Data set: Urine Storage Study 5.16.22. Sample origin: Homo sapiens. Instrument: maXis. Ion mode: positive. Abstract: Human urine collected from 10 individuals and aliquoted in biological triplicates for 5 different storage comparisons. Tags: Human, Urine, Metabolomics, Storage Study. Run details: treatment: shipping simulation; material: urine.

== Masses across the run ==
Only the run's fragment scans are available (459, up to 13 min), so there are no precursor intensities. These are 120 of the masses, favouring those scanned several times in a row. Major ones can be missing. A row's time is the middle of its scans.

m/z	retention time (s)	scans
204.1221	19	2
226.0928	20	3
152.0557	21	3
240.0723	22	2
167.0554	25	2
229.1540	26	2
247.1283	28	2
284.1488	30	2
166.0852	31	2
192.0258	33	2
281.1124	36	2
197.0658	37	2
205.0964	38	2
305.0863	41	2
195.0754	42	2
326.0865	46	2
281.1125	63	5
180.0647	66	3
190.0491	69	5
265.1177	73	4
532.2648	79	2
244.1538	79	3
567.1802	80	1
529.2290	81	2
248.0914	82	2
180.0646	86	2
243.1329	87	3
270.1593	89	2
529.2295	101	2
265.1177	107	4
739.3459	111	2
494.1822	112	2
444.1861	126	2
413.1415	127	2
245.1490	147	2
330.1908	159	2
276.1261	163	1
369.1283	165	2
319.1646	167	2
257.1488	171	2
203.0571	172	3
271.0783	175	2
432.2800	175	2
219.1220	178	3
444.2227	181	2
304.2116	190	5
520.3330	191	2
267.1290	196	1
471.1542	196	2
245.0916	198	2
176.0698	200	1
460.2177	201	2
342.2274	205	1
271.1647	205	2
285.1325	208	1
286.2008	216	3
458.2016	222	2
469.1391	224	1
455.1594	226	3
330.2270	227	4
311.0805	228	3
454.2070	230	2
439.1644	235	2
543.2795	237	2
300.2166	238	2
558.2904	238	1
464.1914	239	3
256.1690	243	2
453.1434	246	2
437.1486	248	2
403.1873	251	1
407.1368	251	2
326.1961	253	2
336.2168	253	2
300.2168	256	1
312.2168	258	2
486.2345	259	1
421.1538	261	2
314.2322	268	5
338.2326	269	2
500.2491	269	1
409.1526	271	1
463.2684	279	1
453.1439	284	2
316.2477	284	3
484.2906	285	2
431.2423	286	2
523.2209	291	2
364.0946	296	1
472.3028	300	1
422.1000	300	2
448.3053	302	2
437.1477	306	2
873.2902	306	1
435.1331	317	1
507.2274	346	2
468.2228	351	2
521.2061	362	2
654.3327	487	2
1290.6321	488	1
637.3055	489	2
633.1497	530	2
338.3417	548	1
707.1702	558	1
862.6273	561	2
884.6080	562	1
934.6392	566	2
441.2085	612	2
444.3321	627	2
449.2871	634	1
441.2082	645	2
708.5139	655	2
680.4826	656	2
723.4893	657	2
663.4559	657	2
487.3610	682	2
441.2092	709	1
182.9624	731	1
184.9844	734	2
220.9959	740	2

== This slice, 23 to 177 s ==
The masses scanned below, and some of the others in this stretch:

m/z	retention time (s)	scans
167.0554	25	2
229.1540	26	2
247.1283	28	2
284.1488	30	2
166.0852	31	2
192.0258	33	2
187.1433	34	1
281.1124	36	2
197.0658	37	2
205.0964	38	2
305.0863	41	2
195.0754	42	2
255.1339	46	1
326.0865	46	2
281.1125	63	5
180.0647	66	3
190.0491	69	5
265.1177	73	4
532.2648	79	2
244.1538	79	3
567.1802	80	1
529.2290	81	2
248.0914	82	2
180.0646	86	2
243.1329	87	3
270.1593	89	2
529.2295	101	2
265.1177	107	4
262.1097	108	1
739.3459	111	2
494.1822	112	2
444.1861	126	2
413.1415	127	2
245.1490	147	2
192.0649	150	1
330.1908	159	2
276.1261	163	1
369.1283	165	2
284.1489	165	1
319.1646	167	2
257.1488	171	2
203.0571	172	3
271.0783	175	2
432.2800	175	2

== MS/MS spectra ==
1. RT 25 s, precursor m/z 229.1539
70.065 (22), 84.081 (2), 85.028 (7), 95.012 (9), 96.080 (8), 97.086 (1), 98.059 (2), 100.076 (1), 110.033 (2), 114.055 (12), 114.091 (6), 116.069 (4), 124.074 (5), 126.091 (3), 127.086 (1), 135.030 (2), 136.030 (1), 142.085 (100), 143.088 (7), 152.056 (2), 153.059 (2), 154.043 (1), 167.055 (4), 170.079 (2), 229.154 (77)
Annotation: [M]+ of C11H21N2O3; best candidate, uncertain: Tmap, CC(C(=O)N1CCCC1C(=O)[O-])[N+](C)(C)C.
Fragment ions:
- 70.065: C4H8N+ (C7H13NO3 lost)
- 85.028: C4H5O2+ (C7H16N2O lost)
- 95.012: C5H3O2+
- 96.080: C6H10N+ (C5H11NO3 lost)
- 114.055: C5H8NO2+ (C6H13NO lost)
- 114.091: C6H12NO+ (C5H9NO2 lost)
- 116.069: C5H10NO2+ (C6H11NO lost)
- 124.074: C7H10NO+ (C4H11NO2 lost)
- 142.085: C7H12NO2+ (C4H9NO lost)
- 229.154: C11H21N2O3+ precursor
Possible structures (probability):
- Tmap, CC(C(=O)N1CCCC1C(=O)[O-])[N+](C)(C)C as [M]+: 67%
- C[N+](C)(C)CCC(=O)N1CCCC1C(=O)O as [M]+ (in silico): 3%
- none of these: 30%

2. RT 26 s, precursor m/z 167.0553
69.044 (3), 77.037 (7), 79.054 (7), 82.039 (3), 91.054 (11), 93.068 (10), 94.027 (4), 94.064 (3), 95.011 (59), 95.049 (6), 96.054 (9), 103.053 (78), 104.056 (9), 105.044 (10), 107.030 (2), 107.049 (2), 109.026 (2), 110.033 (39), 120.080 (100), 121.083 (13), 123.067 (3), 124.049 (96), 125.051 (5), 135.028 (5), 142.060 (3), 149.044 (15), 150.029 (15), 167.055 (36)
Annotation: Ion C6H7N4O2+, likely [M+H]+ of C6H6N4O2; structure open. Likely class: Imidazopyrimidines.
Fragment ions:
- 94.027: C5H4NO+ (CH3N3O lost)
- 96.054: C4H6N3+ (C2HNO2 lost)
- 110.033: C4H4N3O+ (C2H3NO lost)
- 124.049: C5H6N3O+ (HNCO lost)
- 135.028: C5H3N4O+ (CH4O lost)
- 149.044: C6H5N4O+ (H2O lost)
- 150.029: C6H4N3O2+ (NH3 lost)
- 167.055: C6H7N4O2+ precursor
Possible structures for C6H6N4O2 [M+H]+ (probability):
- 3-Methylxanthine, Cn1c(=O)[nH]c(=O)c2[nH]cnc21: 17%
- 7-methylxanthine, Cn1cnc2nc(O)nc(O)c21: 9%
- 1-Methylxanthine, Cn1c(=O)[nH]c2nc[nH]c2c1=O: 7%
- 2-methoxy-1,7-dihydropurin-6-one, COc1nc2nc[nH]c2c(=O)[nH]1: 3%
- none of these: 64%

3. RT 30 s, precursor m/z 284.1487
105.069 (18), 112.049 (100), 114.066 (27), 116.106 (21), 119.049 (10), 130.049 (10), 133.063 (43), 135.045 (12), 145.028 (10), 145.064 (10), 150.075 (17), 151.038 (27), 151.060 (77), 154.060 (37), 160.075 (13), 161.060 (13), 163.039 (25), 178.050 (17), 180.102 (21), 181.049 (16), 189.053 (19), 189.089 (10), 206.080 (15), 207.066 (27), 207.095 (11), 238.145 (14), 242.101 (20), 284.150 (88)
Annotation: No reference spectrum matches. Formula: undetermined. Precursor loses C3H6 to 242.101. Low-mass fragments fit 130.049 C5H8NO3+, 112.049 C4H6N3O+, 105.069 C8H9+.

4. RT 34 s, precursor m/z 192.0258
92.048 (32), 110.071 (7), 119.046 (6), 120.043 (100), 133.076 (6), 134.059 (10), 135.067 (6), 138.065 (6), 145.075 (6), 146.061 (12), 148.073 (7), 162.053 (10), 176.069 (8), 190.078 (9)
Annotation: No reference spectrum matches. Formula: undetermined. Low-mass fragments fit 92.048 C6H6N+.

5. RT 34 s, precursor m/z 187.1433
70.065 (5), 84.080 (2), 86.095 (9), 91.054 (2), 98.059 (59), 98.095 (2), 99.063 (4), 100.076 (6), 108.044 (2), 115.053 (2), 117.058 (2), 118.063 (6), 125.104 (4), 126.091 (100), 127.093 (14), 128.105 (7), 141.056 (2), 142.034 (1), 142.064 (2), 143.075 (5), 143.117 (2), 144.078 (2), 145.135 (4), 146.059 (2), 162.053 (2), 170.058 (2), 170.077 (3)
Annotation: Ion formula probably C9H19N2O2+. This spectrum alone may not be enough to confirm it.
Fragment ions:
- 70.065: C4H8N+ (C5H11NO2 lost)
- 86.095: C5H12N+ (C4H7NO2 lost)
- 98.059: C5H8NO+ (C4H11NO lost)
- 126.091: C7H12NO+ (C2H7NO lost)
- 128.105: C7H14NO+ (C2H5NO lost)
Possible structures for C9H18N2O2 [M+H]+ (probability):
- N-(5-acetamidopentyl)acetamide, CC(=O)NCCCCCNC(C)=O: 47%
- none of these: 53%

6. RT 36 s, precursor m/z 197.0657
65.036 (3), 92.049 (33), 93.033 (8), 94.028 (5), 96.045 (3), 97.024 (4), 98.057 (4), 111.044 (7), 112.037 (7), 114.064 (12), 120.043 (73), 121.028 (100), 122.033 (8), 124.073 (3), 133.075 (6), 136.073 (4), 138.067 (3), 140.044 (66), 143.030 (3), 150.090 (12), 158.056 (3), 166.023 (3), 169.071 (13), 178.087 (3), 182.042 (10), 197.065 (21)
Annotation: Ion formula C7H9N4O3+; adduct and structure open.

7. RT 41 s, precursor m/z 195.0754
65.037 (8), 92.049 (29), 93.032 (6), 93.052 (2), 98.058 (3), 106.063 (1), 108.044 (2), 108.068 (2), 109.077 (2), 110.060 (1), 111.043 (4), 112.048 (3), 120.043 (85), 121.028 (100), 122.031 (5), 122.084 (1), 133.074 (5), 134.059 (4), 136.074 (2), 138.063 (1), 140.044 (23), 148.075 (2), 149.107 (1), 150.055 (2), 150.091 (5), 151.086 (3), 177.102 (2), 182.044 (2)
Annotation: Likely 4-Aminohippuric acid, Nc1ccc(C(=O)NCC(=O)O)cc1 (C9H10N2O3, [M+H]+). Likely class: Benzene and substituted derivatives.
Fragment ions:
- 65.037: C5H5+ (C4H6N2O3 lost)
- 92.049: C6H6N+ from *c1ccc(N)cc1
- 93.032: C6H5O+ (C3H6N2O2 lost)
- 120.043: C7H6NO+ from *C(=O)c1ccc(N)cc1
- 121.028: C7H5O2+ (C2H6N2O lost)
- 133.074: C8H9N2+ (CH2O3 lost)
Possible structures for C9H10N2O3 [M+H]+ (probability):
- 4-Aminohippuric acid, Nc1ccc(C(=O)NCC(=O)O)cc1: 77%
- none of these: 23%

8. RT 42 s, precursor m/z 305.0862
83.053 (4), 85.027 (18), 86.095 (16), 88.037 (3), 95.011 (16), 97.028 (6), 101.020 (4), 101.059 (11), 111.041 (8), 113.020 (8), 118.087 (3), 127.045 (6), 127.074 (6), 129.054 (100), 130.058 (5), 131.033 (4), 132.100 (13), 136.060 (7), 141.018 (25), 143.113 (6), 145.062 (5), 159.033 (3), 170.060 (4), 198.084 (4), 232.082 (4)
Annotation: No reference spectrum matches. Formula: undetermined. Precursor loses C6H8O6 to 129.054. Low-mass fragments fit 86.095 C5H12N+, 85.027 C4H5O2+.

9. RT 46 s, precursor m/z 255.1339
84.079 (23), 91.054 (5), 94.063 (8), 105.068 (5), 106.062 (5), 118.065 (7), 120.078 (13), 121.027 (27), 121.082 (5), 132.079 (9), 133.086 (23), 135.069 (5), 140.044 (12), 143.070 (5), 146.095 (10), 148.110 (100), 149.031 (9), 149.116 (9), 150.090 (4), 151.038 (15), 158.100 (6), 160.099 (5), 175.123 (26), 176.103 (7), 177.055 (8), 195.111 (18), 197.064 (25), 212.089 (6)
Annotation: Ion C12H19N2O4+, likely [M+H]+ of C12H18N2O4; structure open.
Fragment ions:
- 91.054: C7H7+ (C5H12N2O4 lost)
- 94.063: C6H8N+ (C6H11NO4 lost)
- 105.068: C8H9+ (C4H10N2O4 lost)
- 118.065: C8H8N+ (C4H11NO4 lost)
- 121.027: C7H5O2+ (C5H14N2O2 lost)
- 132.079: C9H10N+ (C3H9NO4 lost)
- 133.086: C6H13O3+ (C6H6N2O lost)
- 143.070: C7H11O3+ (C5H8N2O lost)
- 146.095: C10H12N+ (C2H7NO4 lost)
- 148.110: C10H14N+ (C2H5NO4 lost)
- 150.090: C9H12NO+ (C3H7NO3 lost)
- 151.038: C8H7O3+ (C4H12N2O lost)
- 195.111: C10H15N2O2+ (C2H4O2 lost)
- 212.089: C10H14NO4+ (C2H5N lost)

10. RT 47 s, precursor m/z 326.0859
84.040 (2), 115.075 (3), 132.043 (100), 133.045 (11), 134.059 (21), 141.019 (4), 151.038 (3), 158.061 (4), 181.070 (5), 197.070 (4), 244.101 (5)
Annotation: Ion C14H16NO8+, likely [M+H]+ of C14H15NO8; structure open.
Fragment ions:
- 132.043: C8H6NO+ (C6H10O7 lost)
- 134.059: C8H8NO+ (C6H8O7 lost)
Possible structures for C14H15NO8 [M+H]+ (probability):
- O=C1Nc2ccccc2C1OC1OC(C(=O)O)C(O)C(O)C1O (in silico): 20%
- Dihyroxy-1H-indole glucuronide I, O=C(O)C1OC(Oc2cc3[nH]ccc3cc2O)C(O)C(O)C1O: 4%
- none of these: 76%

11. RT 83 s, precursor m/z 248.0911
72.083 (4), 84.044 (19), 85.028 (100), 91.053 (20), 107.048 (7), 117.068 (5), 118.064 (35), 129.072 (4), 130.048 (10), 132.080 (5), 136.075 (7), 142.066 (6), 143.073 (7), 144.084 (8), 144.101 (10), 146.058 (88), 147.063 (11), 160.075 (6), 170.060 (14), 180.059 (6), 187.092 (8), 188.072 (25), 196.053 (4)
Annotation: Ion formula probably C13H14NO4+.
Fragment ions:
- 84.044: C4H6NO+ (C9H8O3 lost)
- 85.028: C4H5O2+ (C9H9NO2 lost)
- 91.053: C7H7+ (C6H7NO4 lost)
- 107.048: C7H7O+ (C6H7NO3 lost)
- 117.068: C9H9+ (C4H5NO4 lost)
- 118.064: C8H8N+ (C5H6O4 lost)
- 130.048: C5H8NO3+ (C8H6O lost)
- 132.080: C9H10N+ (C4H4O4 lost)
- 136.075: C8H10NO+ (C5H4O3 lost)
- 146.058: C9H8NO+ (C4H6O3 lost)
- 160.075: C10H10NO+ (C3H4O3 lost)

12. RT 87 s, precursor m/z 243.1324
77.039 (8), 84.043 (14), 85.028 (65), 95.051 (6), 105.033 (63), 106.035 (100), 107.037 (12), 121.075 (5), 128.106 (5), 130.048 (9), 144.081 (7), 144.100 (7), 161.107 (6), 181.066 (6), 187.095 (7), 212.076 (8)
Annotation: Ion formula probably C11H19N2O4+.
Fragment ions:
- 77.039: C6H5+ (C5H14N2O4 lost)
- 84.043: C4H6NO+ (C7H13NO3 lost)
- 85.028: C4H5O2+ (C7H14N2O2 lost)
- 105.033: C7H5O+
- 121.075: C7H9N2+ (C4H10O4 lost)
- 128.106: C7H14NO+ (C4H5NO3 lost)
- 130.048: C5H8NO3+ (C6H11NO lost)
- 144.100: C7H14NO2+ (C4H5NO2 lost)
- 161.107: C10H13N2+
- 187.095: C9H15O4+ (C2H4N2 lost)

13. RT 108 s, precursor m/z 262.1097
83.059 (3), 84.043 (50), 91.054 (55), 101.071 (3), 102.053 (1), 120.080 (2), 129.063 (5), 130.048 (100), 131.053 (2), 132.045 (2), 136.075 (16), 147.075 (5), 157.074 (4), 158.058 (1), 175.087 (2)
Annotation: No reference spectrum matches. Formula candidates: C11H20NO4S+, score 0.48. Low-mass fragments fit 130.048 C5H8NO3+, 91.054 C7H7+, 84.043 C4H6NO+.

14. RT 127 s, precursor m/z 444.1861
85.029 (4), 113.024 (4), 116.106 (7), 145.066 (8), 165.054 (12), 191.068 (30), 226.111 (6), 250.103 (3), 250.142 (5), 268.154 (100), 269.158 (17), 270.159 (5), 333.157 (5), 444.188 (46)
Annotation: [M+H]+ of C20H29NO10; a weak lead is CC(C)NCC(COc1ccc(CC(=O)O)cc1)OC1OC(C(=O)O)C(O)C(O)C1O or something close to it. Likely class: Organooxygen compounds.
Fragment ions:
- 116.106: C6H14NO+
- 165.054: C9H9O3+
- 191.068: C11H11O3+
- 250.142: C14H20NO3+ (C6H10O7 lost)
- 268.154: C14H22NO4+ (C6H8O6 lost)
- 444.188: C20H30NO10+ precursor

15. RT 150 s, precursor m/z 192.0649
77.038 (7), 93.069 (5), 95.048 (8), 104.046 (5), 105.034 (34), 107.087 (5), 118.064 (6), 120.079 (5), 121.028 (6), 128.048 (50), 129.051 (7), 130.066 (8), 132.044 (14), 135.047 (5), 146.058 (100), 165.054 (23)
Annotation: Likely (2-oxo-2,3-dihydro-1H-indol-3-yl)acetic acid, O=C(O)CC1C(O)=Nc2ccccc21 (C10H9NO3, [M+H]+).
Fragment ions:
- 77.038: C6H5+ phenyl
- 93.069: C7H9+ (C3HNO3 lost)
- 95.048: C6H7O+ (C4H3NO2 lost)
- 118.064: C8H8N+ (C2H2O3 lost)
- 120.079: C8H10N+ (C2O3 lost)
- 121.028: C7H5O2+ (C3H5NO lost)
- 128.048: C9H6N+ (CH2O2 + H2O lost)
- 132.044: C8H6NO+ from *C1C(O)=Nc2ccccc21
- 146.058: C9H8NO+ (CH2O2 lost)
- 165.054: C9H9O3+ (HCN lost)
Possible structures for C10H9NO3 [M+H]+ (probability):
- (2-oxo-2,3-dihydro-1H-indol-3-yl)acetic acid, O=C(O)CC1C(O)=Nc2ccccc21: 83%
- none of these: 17%

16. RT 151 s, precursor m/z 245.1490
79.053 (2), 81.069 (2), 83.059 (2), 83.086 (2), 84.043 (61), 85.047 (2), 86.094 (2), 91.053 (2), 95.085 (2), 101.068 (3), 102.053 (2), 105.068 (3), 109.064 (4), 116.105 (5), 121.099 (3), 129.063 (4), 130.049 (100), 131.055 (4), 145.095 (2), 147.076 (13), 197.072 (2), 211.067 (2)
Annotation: Likely hexanoylglutamine, CCCCCC(=O)NC(CCC(N)=O)C(=O)O (C11H20N2O4, [M+H]+). Likely class: Carboxylic acids and derivatives.
Fragment ions:
- 84.043: C4H6NO+ (C7H15NO3 lost)
- 109.064: C7H9O+ (C4H12N2O3 lost)
- 116.105: C6H14NO+ from *NC(=O)CCCCC
- 130.049: C5H8NO3+ from *C(CCC(N)=O)C(=O)O
- 147.076: C5H11N2O3+ from *NC(CCC(N)=O)C(=O)O
Possible structures for C11H20N2O4 [M+H]+ (probability):
- hexanoylglutamine, CCCCCC(=O)NC(CCC(N)=O)C(=O)O: 77%
- none of these: 23%

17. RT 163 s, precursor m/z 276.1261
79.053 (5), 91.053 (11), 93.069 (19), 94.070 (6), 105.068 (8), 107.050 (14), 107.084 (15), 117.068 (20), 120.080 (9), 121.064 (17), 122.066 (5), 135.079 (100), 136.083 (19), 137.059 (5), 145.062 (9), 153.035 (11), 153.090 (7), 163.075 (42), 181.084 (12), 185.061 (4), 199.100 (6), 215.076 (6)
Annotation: Ion formula probably C12H22NO4S+.
Fragment ions:
- 79.053: C6H7+ (C6H15NO4S lost)
- 91.053: C7H7+
- 93.069: C7H9+ (C5H13NO4S lost)
- 105.068: C8H9+
- 107.084: C8H11+ (C4H11NO4S lost)
- 117.068: C9H9+
- 121.064: C8H9O+
- 135.079: C9H11O+
- 137.059: C8H9O2+
- 153.090: C9H13O2+ (C3H9NO2S lost)
- 163.075: C10H11O2+
- 181.084: C10H13O3+
- 185.061: C9H13O2S+ (C3H9NO2 lost)

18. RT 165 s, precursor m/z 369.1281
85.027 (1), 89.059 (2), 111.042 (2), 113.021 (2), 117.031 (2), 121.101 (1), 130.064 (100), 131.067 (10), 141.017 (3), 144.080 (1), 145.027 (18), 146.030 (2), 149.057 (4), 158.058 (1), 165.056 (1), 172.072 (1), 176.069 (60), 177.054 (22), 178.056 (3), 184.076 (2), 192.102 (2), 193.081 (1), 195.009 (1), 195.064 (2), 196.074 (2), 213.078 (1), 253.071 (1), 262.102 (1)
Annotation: Ion C16H21N2O8+, likely [M+NH4]+ of C16H17NO8; structure open.
Fragment ions:
- 130.064: C9H8N+
- 145.027: C9H5O2+
- 176.069: C10H10NO2+ (C6H11NO6 lost)
- 177.054: C10H9O3+ (C6H12N2O5 lost)
Possible structures for C16H17NO8 [M+NH4]+ (probability):
- Indolylacetylglucuronide, O=C(Cc1c[nH]c2ccccc12)OC1OC(C(=O)O)C(O)C(O)C1O: 13%
- O=C(O)Cc1cn(C2OC(C(=O)O)C(O)C(O)C2O)c2ccccc12 (in silico): 4%
- none of these: 83%

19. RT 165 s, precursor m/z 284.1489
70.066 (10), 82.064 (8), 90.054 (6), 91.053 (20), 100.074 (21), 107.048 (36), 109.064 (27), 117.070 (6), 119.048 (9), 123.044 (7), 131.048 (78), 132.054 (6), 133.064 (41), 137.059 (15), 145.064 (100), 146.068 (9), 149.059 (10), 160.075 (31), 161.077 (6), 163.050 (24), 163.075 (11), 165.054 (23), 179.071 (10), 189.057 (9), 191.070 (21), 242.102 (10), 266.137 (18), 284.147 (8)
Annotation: Ion C14H22NO5+, likely [M+H]+ of C14H21NO5; structure open.
Fragment ions:
- 82.064: C5H8N+
- 90.054: C3H8NO2+ (C11H14O3 lost)
- 91.053: C7H7+ (C7H15NO5 lost)
- 100.074: C5H10NO+ (C9H12O4 lost)
- 107.048: C7H7O+ (C7H15NO4 lost)
- 109.064: C7H9O+ (C7H13NO4 lost)
- 117.070: C9H9+ (C5H13NO5 lost)
- 119.048: C8H7O+ (C6H15NO4 lost)
- 123.044: C7H7O2+ (C7H15NO3 lost)
- 131.048: C9H7O+
- 133.064: C9H9O+ (C5H13NO4 lost)
- 137.059: C8H9O2+ (C6H13NO3 lost)
- 145.064: C10H9O+
- 149.059: C9H9O2+ (C5H13NO3 lost)
- 163.075: C10H11O2+ (C4H11NO3 lost)
- 165.054: C9H9O3+ (C5H13NO2 lost)
- 179.071: C13H9N+•
- 191.070: C11H11O3+
- 266.137: C14H20NO4+ (H2O lost)
- 284.147: C14H22NO5+ precursor
Possible structures for C14H21NO5 [M+H]+ (probability):
- CC(C)N(O)CC(O)COc1ccc(CC(=O)O)cc1 (in silico): 14%
- none of these: 86%

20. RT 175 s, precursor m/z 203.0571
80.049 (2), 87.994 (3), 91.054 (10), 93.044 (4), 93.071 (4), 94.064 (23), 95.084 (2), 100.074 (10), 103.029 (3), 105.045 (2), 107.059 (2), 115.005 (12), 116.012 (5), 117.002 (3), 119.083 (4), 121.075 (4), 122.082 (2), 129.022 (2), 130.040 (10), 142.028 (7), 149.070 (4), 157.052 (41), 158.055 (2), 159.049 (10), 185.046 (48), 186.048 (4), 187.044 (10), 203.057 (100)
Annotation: Ion C8H12ClN2O2+, likely [M+H]+ of C8H11ClN2O2; structure open.
Fragment ions:
- 80.049: C5H6N+ (C3H6ClNO2 lost)
- 87.994: C3H3ClN+ (C5H9NO2 lost)
- 91.054: C7H7+ (CH5ClN2O2 lost)
- 93.044: C5H5N2+ (C3H7ClO2 lost)
- 94.064: C6H8N+ (C2H4ClNO2 lost)
- 95.084: C7H11+ (CHClN2O2 lost)
- 100.074: C5H10NO+ (C3H2ClNO lost)
- 105.045: C5H10Cl+ (C3H2N2O2 lost)
- 107.059: C6H7N2+ (C2H5ClO2 lost)
- 115.005: C4H4ClN2+ (C4H8O2 lost)
- 121.075: C7H9N2+ (CH3ClO2 lost)
- 130.040: C6H9ClN+ (C2H3NO2 lost)
- 142.028: C6H7ClN2+•
- 149.070: C8H9N2O+
- 157.052: C7H10ClN2+ (CH2O2 lost)
- 185.046: C8H10ClN2O+ (H2O lost)
- 203.057: C8H12ClN2O2+ precursor
Possible structures for C8H11ClN2O2 [M+H]+ (probability):
- 2-butyl-5-chloro-1H-imidazole-4-carboxylic acid, CCCCc1nc(C(=O)O)c(Cl)[nH]1: 41%
- none of these: 59%

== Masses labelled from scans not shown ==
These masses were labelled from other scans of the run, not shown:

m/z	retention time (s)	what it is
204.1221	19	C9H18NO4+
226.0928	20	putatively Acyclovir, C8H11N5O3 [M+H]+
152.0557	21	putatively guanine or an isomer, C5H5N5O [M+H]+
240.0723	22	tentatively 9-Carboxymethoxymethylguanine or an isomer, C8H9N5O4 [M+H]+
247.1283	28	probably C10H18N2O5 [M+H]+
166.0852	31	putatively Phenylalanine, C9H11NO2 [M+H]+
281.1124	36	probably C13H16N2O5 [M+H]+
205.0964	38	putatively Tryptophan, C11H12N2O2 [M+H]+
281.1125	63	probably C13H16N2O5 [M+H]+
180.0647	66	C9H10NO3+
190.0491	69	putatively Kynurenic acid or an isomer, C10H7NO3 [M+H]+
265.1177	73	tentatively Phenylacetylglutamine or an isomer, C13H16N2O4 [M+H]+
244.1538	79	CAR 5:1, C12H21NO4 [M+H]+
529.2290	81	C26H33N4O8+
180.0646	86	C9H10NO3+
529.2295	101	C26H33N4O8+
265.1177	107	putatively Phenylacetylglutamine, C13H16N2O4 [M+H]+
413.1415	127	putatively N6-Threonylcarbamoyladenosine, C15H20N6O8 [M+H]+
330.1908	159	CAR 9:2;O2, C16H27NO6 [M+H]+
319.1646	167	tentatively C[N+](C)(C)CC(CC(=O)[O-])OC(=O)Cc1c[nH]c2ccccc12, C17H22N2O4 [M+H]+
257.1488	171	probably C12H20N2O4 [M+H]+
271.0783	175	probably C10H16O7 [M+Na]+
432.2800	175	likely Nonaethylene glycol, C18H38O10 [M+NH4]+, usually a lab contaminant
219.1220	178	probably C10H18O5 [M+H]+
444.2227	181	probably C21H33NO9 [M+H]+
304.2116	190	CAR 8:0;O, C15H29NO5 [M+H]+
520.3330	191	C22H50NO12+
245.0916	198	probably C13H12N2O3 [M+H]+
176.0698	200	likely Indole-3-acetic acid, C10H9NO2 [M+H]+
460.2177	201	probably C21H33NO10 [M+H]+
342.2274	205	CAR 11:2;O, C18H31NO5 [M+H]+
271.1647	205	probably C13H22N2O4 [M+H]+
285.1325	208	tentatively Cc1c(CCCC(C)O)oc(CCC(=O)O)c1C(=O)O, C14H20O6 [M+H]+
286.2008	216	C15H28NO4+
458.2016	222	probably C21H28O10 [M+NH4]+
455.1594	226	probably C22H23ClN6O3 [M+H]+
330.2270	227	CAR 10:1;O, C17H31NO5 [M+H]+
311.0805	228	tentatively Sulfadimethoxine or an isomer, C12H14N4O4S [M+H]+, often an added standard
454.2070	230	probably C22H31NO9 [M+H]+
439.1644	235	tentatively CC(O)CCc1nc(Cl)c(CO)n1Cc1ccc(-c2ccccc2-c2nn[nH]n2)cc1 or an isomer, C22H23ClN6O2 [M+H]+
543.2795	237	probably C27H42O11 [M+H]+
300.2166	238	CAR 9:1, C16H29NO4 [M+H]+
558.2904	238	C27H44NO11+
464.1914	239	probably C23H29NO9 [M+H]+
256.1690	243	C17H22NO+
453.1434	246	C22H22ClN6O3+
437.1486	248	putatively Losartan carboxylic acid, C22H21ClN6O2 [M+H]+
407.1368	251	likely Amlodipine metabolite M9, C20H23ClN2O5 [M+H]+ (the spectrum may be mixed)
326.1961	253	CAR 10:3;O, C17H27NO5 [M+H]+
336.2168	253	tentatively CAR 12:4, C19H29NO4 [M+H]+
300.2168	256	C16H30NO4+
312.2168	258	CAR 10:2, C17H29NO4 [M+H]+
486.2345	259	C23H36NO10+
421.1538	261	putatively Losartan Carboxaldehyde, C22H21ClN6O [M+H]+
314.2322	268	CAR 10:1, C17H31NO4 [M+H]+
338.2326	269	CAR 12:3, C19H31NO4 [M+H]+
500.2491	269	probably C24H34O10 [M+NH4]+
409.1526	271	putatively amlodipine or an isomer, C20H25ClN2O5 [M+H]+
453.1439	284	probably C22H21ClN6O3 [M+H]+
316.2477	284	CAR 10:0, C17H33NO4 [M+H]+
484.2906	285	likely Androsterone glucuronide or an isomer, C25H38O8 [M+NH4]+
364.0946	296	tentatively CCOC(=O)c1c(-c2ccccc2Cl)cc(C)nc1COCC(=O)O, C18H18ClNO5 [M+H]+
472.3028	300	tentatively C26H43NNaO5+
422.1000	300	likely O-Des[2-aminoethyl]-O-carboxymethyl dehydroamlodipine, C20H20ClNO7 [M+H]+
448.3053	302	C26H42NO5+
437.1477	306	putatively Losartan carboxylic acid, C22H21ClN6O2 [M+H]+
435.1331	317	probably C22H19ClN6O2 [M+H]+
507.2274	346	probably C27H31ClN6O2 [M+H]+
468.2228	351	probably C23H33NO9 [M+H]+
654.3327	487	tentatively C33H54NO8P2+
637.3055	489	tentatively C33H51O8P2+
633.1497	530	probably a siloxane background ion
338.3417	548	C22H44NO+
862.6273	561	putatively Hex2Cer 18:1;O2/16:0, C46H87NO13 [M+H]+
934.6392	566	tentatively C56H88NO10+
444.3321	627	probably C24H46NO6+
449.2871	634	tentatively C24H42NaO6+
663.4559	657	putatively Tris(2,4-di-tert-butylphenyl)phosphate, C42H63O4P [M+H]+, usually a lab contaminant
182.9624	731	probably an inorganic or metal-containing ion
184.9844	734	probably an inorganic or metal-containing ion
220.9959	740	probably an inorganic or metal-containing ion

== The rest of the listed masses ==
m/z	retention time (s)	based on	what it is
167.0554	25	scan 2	probably C6H6N4O2 [M+H]+
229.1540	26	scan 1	tentatively Tmap, C11H21N2O3 [M]+
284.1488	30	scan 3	unlabelled
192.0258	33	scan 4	unlabelled
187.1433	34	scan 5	tentatively C9H19N2O2+
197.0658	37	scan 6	probably C7H9N4O3+
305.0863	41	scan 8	unlabelled
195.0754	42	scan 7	likely 4-Aminohippuric acid, C9H10N2O3 [M+H]+
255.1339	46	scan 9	probably C12H18N2O4 [M+H]+
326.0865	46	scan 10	probably C14H15NO8 [M+H]+
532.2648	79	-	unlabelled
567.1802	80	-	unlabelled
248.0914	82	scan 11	tentatively C13H14NO4+
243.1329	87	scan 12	tentatively C11H19N2O4+
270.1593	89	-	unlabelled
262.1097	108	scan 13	unlabelled
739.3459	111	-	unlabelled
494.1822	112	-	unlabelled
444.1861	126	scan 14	tentatively CC(C)NCC(COc1ccc(CC(=O)O)cc1)OC1OC(C(=O)O)C(O)C(O)C1O or an isomer, C20H29NO10 [M+H]+
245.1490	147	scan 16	likely hexanoylglutamine, C11H20N2O4 [M+H]+
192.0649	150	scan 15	likely (2-oxo-2,3-dihydro-1H-indol-3-yl)acetic acid, C10H9NO3 [M+H]+
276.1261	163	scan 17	tentatively C12H22NO4S+
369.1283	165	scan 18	probably C16H17NO8 [M+NH4]+
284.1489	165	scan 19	probably C14H21NO5 [M+H]+
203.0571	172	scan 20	probably C8H11ClN2O2 [M+H]+
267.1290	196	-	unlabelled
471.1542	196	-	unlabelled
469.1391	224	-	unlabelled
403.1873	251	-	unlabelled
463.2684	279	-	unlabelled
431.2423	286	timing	probably [M+H-2H2O]+ of the molecule that gives 484.2906 (likely Androsterone glucuronide or an isomer)
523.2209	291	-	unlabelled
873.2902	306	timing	probably [2M+H]+ of the molecule that gives 437.1477 (putatively Losartan carboxylic acid)
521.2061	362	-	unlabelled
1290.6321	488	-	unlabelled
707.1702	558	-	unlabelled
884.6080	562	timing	probably [M+Na]+ of the molecule that gives 862.6273 (putatively Hex2Cer 18:1;O2/16:0)
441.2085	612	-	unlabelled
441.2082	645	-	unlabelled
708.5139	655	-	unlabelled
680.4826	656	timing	probably [M+NH4]+ of the molecule that gives 663.4559 (putatively Tris(2,4-di-tert-butylphenyl)phosphate), usually a lab contaminant
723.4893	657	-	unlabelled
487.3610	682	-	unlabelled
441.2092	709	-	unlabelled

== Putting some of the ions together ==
- At 285 s, 2 masses probably come from one molecule, likely Androsterone glucuronide or an isomer (C25H38O8): 484.2906 [M+NH4]+ and 431.2423 [M+H-2H2O]+.
- At 306 s, 2 masses probably come from one molecule, putatively Losartan carboxylic acid (C22H21ClN6O2): 437.1477 [M+H]+ and 873.2902 [2M+H]+.
- At 561 s, 2 masses probably come from one molecule, putatively Hex2Cer 18:1;O2/16:0 (C46H87NO13): 862.6273 [M+H]+ and 884.6080 [M+Na]+.
- At 657 s, 2 masses probably come from one molecule, putatively Tris(2,4-di-tert-butylphenyl)phosphate (C42H63O4P), usually a lab contaminant: 663.4559 [M+H]+ and 680.4826 [M+NH4]+.